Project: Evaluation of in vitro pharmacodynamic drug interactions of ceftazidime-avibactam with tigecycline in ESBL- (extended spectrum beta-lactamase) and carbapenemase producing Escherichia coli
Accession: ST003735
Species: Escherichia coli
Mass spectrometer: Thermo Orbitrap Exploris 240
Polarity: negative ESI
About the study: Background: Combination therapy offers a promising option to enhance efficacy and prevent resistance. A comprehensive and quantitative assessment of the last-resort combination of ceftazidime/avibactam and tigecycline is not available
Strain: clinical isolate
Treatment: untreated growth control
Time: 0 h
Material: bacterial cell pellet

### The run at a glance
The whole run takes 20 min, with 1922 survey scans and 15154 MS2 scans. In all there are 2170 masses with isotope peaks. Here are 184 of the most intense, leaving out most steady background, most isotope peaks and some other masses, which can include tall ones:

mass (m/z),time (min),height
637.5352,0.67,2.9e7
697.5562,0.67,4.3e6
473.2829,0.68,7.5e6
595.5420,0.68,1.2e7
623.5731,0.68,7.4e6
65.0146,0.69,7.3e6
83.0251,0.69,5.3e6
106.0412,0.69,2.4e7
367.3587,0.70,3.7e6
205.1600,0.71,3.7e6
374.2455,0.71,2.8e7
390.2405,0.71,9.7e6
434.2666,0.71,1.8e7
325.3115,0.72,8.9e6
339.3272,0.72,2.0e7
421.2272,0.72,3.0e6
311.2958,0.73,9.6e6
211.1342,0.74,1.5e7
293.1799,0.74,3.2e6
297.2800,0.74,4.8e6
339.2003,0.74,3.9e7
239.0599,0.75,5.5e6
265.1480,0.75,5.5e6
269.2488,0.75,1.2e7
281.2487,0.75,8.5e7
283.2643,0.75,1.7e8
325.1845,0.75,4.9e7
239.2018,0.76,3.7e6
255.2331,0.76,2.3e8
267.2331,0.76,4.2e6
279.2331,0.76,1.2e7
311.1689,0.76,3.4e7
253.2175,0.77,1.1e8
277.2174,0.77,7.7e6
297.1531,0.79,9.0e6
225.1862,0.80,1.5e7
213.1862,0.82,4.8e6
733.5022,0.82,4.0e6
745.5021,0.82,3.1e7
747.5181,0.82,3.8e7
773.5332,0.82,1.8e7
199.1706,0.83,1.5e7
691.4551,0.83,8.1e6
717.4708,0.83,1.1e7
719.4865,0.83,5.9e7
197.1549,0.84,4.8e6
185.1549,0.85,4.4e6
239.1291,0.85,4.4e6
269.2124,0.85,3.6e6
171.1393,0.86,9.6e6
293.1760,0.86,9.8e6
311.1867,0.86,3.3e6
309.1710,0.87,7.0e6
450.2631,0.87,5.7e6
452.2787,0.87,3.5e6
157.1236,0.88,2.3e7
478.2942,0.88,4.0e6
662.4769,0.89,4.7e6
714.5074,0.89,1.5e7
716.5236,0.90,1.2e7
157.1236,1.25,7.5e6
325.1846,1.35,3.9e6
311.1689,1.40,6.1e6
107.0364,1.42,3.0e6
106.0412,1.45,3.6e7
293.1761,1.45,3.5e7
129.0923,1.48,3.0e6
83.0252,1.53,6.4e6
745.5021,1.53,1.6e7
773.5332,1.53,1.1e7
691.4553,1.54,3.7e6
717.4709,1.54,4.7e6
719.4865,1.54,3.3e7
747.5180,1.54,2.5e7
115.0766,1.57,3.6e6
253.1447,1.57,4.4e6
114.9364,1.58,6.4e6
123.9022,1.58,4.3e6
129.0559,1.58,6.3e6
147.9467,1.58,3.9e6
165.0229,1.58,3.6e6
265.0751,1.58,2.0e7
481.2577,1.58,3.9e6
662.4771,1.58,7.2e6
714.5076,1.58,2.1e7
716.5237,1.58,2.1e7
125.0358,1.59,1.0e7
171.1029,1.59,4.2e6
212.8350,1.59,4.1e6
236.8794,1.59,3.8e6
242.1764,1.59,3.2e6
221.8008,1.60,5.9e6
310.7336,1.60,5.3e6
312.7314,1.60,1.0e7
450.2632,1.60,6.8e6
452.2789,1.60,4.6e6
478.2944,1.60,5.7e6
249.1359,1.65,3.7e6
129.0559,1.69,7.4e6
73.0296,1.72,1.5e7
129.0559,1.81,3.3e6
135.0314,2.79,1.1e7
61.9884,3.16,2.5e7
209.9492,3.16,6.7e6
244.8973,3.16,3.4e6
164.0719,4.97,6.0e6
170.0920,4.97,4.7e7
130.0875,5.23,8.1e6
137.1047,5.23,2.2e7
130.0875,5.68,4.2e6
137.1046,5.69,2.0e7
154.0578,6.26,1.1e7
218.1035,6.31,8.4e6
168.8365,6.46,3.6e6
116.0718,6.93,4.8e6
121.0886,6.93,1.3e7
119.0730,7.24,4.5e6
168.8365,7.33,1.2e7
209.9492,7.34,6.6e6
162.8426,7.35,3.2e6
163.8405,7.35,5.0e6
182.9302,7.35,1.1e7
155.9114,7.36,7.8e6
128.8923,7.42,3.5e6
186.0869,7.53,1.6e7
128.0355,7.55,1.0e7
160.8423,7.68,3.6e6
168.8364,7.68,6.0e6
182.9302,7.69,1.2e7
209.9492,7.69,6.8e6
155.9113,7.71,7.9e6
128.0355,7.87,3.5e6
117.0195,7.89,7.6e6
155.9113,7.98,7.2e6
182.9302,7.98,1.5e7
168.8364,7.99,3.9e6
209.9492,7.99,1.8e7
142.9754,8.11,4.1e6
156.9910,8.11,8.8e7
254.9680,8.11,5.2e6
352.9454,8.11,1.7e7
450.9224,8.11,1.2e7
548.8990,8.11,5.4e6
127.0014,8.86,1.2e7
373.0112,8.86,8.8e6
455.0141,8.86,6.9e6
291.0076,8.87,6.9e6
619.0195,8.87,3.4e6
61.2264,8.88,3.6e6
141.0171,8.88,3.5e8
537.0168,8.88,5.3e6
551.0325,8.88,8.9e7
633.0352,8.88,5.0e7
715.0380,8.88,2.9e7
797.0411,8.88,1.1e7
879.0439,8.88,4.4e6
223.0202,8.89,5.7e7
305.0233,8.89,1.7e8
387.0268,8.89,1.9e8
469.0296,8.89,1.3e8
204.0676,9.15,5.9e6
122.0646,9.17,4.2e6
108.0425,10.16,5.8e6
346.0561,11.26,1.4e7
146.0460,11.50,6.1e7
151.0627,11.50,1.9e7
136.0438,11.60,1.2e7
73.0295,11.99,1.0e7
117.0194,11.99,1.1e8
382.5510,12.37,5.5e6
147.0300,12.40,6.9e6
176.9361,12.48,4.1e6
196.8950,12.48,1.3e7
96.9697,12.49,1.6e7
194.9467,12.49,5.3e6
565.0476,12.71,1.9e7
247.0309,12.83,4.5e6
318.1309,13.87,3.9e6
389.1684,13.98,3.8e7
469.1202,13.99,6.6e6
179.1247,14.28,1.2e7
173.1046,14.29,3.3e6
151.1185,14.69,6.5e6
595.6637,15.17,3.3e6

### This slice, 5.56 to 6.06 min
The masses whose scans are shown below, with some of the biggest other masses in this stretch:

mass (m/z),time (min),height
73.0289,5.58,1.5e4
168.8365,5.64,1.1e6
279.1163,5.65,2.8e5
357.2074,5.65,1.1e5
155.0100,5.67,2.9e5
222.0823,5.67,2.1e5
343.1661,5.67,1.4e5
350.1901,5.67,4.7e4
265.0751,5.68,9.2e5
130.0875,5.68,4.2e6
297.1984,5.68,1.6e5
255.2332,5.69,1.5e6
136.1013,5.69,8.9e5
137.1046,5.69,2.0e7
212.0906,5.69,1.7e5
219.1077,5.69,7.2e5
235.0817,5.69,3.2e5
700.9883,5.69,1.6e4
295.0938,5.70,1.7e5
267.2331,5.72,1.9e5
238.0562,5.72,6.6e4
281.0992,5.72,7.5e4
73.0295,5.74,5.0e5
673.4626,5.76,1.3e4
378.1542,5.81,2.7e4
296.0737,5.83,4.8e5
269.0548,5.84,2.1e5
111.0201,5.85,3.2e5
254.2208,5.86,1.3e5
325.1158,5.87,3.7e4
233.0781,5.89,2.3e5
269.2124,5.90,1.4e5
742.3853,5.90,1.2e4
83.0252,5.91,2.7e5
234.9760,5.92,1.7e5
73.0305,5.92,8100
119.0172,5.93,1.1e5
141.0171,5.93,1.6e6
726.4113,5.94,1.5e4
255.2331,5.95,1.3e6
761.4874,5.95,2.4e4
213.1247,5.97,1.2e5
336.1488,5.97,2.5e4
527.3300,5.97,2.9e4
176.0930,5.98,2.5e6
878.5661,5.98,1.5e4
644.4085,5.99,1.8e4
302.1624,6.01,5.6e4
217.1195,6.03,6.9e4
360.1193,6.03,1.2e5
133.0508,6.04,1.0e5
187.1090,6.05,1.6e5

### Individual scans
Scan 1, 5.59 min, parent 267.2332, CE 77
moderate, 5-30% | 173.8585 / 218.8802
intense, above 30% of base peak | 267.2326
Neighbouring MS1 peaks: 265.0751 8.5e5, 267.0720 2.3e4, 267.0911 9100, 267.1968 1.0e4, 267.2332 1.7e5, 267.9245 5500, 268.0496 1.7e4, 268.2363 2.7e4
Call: Best ion formula, uncertain: C17H31O2-. This scan alone may not settle the call.

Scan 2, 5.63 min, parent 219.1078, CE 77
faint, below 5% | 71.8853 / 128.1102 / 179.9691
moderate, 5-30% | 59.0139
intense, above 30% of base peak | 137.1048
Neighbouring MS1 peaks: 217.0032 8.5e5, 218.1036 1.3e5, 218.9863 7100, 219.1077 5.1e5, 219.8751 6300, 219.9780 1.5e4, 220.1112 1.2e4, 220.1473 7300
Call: Best ion formula, uncertain: C9H16NO5-. What was isolated is the M+1 isotope of that ion.

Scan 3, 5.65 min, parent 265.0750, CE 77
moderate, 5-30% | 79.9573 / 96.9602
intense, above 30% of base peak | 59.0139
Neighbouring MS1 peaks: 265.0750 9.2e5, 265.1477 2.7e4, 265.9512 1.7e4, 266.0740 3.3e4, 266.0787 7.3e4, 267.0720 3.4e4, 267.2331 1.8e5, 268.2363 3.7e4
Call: Best ion formula, uncertain: C10H17O6S-. This scan alone may not settle the call.
Fragment ions: 96.9602 HO4S- loss of C10H16O2; 59.0139 C2H3O2-

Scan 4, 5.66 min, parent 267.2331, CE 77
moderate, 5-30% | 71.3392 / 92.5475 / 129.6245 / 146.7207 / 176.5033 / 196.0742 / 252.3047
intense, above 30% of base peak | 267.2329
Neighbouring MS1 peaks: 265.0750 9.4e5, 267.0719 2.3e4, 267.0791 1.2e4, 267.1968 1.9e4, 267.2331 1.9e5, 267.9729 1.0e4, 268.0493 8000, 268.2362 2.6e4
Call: Best ion formula, uncertain: C17H31O2-. This scan alone may not settle the call.

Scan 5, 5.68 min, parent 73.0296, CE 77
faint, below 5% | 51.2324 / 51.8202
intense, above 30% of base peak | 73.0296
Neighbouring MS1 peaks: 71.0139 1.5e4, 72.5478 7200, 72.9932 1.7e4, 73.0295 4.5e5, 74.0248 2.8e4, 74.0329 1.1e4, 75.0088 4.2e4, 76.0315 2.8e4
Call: Best ion formula, uncertain: C3H5O2-. This scan alone may not settle the call.

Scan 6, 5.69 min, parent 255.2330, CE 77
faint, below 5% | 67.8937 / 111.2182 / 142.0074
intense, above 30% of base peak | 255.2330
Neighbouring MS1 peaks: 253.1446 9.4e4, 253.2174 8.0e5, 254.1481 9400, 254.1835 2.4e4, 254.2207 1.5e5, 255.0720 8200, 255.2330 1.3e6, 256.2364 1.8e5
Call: Ion formula C16H31O2-; adduct and structure open. This scan alone may not settle the call.

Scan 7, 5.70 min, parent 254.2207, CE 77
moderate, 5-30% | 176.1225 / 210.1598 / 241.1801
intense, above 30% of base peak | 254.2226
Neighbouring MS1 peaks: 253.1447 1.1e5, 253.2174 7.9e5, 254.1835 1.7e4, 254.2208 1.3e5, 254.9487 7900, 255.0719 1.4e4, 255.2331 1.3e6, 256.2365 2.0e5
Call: Best ion formula, uncertain: C16H29O2-. What was isolated is the M+1 isotope of that ion.

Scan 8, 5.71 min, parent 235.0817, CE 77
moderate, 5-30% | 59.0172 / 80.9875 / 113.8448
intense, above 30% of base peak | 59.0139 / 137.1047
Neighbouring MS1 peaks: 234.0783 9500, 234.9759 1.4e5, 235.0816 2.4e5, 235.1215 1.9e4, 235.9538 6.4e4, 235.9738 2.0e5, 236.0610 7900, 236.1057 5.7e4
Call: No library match. No confident formula. Losses from the precursor: H3PO4 to 137.1047.

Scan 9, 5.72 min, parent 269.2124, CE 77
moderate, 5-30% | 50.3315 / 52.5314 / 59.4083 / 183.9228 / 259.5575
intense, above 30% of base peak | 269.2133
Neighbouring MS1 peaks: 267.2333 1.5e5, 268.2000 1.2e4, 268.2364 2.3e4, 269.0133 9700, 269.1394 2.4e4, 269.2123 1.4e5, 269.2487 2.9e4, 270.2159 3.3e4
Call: Ion formula C16H29O3-; adduct and structure open. This scan alone may not settle the call.

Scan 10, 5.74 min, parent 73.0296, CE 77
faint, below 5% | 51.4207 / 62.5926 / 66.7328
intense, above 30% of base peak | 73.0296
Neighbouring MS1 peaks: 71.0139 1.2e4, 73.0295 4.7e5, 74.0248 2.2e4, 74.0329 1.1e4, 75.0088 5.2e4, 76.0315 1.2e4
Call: Ion formula C3H5O2-; adduct and structure open. This scan alone may not settle the call.

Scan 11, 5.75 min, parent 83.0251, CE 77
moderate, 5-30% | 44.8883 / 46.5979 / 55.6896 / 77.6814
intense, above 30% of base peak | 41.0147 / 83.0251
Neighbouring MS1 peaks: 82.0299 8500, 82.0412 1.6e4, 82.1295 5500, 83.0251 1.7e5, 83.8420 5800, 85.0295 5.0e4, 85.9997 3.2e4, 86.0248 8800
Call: Ion C3H3N2O-, likely [M-H]- of C3H4N2O; structure open. This scan alone may not settle the call.
Chance of each structure for C3H4N2O [M-H]-: 0.38 N-cyanoacetamide, CC(=O)NC#N; 0.62 not listed

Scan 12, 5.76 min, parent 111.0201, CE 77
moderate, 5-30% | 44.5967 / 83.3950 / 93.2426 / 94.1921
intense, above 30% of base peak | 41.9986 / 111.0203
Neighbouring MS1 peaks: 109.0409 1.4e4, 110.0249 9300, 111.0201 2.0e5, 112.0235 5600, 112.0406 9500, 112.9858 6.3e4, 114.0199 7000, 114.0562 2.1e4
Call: Ion formula C4H3N2O2-; adduct and structure open. This scan alone may not settle the call.
Fragment ions: 111.0203 precursor; 41.9986 CNO- loss of C3H3NO

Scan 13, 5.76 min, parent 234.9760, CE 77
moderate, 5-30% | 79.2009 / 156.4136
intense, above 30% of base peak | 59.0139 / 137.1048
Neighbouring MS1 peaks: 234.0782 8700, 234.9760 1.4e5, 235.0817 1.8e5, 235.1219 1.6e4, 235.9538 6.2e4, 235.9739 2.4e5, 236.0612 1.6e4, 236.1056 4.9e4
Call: Reads as inorganic or metal-containing ion. This scan alone may not settle the call. The spectrum may be mixed.

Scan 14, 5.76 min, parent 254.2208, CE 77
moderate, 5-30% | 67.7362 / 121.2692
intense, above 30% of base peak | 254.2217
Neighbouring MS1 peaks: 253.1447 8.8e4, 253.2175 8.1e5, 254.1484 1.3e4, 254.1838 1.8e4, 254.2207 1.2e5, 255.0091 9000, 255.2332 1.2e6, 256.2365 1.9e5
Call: Best ion formula, uncertain: C16H29O2-. What was isolated is the M+1 isotope of that ion.

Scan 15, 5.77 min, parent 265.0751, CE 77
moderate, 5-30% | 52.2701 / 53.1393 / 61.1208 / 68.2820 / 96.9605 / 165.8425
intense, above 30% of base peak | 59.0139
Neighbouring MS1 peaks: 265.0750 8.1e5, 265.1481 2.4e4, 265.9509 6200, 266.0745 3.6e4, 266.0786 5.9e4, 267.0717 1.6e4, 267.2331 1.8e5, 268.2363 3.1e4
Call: Best ion formula, uncertain: C10H17O6S-.
Fragment ions: 96.9605 HO4S- loss of C10H16O2; 59.0139 C2H3O2-

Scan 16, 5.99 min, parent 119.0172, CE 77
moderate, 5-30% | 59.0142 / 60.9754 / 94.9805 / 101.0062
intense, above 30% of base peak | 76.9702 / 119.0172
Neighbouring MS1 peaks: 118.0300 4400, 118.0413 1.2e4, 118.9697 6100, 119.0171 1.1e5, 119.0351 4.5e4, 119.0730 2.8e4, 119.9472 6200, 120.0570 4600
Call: Best ion formula, uncertain: C4H7O2S-. Likely class: Sulfonyls.
Fragment ions: 119.0172 precursor; 101.0062 C4H5OS- loss of H2O; 76.9702 CHO2S- loss of C3H6; 60.9754 CHOS- loss of C3H6O; 59.0142 C2H3O2- loss of C2H4S

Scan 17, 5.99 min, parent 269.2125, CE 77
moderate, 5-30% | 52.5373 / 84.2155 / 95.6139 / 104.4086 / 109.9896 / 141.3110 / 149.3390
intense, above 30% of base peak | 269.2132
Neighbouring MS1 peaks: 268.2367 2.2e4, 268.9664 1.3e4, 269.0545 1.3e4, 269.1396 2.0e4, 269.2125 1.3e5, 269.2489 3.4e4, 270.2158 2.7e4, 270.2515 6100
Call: Best ion formula, uncertain: C16H29O3-. This scan alone may not settle the call. Some main peaks are unassigned, so the spectrum may be mixed.

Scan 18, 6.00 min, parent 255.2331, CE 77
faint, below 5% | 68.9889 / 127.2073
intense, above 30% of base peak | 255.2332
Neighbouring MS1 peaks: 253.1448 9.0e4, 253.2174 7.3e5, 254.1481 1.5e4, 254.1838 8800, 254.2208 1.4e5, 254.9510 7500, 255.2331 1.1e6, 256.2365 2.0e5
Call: Ion formula C16H31O2-; adduct and structure open. This scan alone may not settle the call.

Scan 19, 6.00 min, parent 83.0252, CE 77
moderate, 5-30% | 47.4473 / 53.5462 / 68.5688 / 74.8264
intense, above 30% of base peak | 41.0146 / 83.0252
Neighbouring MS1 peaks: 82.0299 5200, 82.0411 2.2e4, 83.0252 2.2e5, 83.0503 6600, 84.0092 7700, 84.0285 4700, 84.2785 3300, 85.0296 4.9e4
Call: Ion formula C3H3N2O-; adduct and structure open. This scan alone may not settle the call.

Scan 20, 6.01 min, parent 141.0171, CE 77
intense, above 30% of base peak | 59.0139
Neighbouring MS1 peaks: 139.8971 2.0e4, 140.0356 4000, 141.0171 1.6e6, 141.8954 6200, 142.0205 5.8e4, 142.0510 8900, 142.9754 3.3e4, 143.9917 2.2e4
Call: Best ion formula, uncertain: C4H6NaO4-. This ion alone may not settle the call.
Fragment ions: 59.0139 C2H3O2- loss of C2H3NaO2

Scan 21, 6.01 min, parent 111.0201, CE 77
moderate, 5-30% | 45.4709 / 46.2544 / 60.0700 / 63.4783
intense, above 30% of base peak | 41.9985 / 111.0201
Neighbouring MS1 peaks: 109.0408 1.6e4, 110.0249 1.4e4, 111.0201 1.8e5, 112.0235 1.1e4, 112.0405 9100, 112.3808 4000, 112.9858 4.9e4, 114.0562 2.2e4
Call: Ion formula C4H3N2O2-; adduct and structure open. This scan alone may not settle the call.
Fragment ions: 111.0201 precursor; 41.9985 CNO- loss of C3H3NO

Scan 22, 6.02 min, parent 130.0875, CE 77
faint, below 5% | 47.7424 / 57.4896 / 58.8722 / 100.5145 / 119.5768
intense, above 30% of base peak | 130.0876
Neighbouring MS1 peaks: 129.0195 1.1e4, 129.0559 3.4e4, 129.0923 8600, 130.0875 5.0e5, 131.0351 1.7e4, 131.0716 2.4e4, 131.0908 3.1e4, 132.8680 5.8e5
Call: Ion formula C6H12NO2-; adduct and structure open. This scan alone may not settle the call.

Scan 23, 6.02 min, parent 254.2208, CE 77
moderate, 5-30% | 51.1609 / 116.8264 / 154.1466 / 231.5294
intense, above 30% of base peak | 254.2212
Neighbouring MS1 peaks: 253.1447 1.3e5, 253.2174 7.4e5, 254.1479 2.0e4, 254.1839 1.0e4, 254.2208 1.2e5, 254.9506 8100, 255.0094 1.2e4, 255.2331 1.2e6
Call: Best ion formula, uncertain: C16H29O2-. What was isolated is the M+1 isotope of that ion.

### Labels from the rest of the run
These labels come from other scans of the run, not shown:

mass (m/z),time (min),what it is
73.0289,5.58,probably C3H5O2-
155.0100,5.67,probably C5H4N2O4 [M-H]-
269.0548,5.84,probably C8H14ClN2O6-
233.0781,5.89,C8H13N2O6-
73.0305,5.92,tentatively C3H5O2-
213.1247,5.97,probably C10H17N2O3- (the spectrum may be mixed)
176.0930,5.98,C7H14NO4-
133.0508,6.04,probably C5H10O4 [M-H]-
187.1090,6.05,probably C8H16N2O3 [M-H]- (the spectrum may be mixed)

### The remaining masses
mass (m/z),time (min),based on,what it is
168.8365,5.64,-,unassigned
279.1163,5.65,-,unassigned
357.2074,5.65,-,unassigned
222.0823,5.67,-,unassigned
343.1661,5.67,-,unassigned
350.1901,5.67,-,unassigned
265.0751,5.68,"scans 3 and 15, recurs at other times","tentatively C10H17O6S- (perhaps background, or a peak's tail)"
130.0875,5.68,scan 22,probably C6H12NO2-
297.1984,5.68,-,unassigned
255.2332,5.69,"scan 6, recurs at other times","probably C16H31O2- (perhaps background, or a peak's tail)"
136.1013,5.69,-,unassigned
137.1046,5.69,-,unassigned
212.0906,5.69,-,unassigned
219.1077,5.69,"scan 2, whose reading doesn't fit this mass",unassigned
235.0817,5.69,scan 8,unassigned
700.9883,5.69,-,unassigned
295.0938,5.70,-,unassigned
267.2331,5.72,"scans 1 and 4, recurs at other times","tentatively C17H31O2- (perhaps background, or a peak's tail)"
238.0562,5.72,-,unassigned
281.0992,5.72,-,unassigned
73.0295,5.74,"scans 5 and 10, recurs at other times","tentatively C3H5O2- (perhaps background, or a peak's tail)"
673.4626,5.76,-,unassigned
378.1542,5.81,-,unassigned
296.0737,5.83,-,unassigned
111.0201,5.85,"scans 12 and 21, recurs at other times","probably C4H3N2O2- (perhaps background, or a peak's tail)"
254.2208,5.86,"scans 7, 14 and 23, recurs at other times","perhaps an isotope peak of C16H29O2- (perhaps background, or a peak's tail)"
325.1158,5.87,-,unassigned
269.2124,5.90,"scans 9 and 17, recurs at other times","probably C16H29O3- (perhaps background, or a peak's tail)"
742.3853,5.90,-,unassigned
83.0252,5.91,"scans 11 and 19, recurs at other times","probably C3H4N2O [M-H]- (perhaps background, or a peak's tail)"
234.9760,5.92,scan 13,probably an inorganic or metal-containing ion
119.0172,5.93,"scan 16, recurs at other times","tentatively C4H7O2S- (perhaps background, or a peak's tail)"
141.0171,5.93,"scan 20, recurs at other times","tentatively C4H6NaO4- (perhaps background, or a peak's tail)"
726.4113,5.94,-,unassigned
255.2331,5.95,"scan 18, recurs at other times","probably C16H31O2- (perhaps background, or a peak's tail)"
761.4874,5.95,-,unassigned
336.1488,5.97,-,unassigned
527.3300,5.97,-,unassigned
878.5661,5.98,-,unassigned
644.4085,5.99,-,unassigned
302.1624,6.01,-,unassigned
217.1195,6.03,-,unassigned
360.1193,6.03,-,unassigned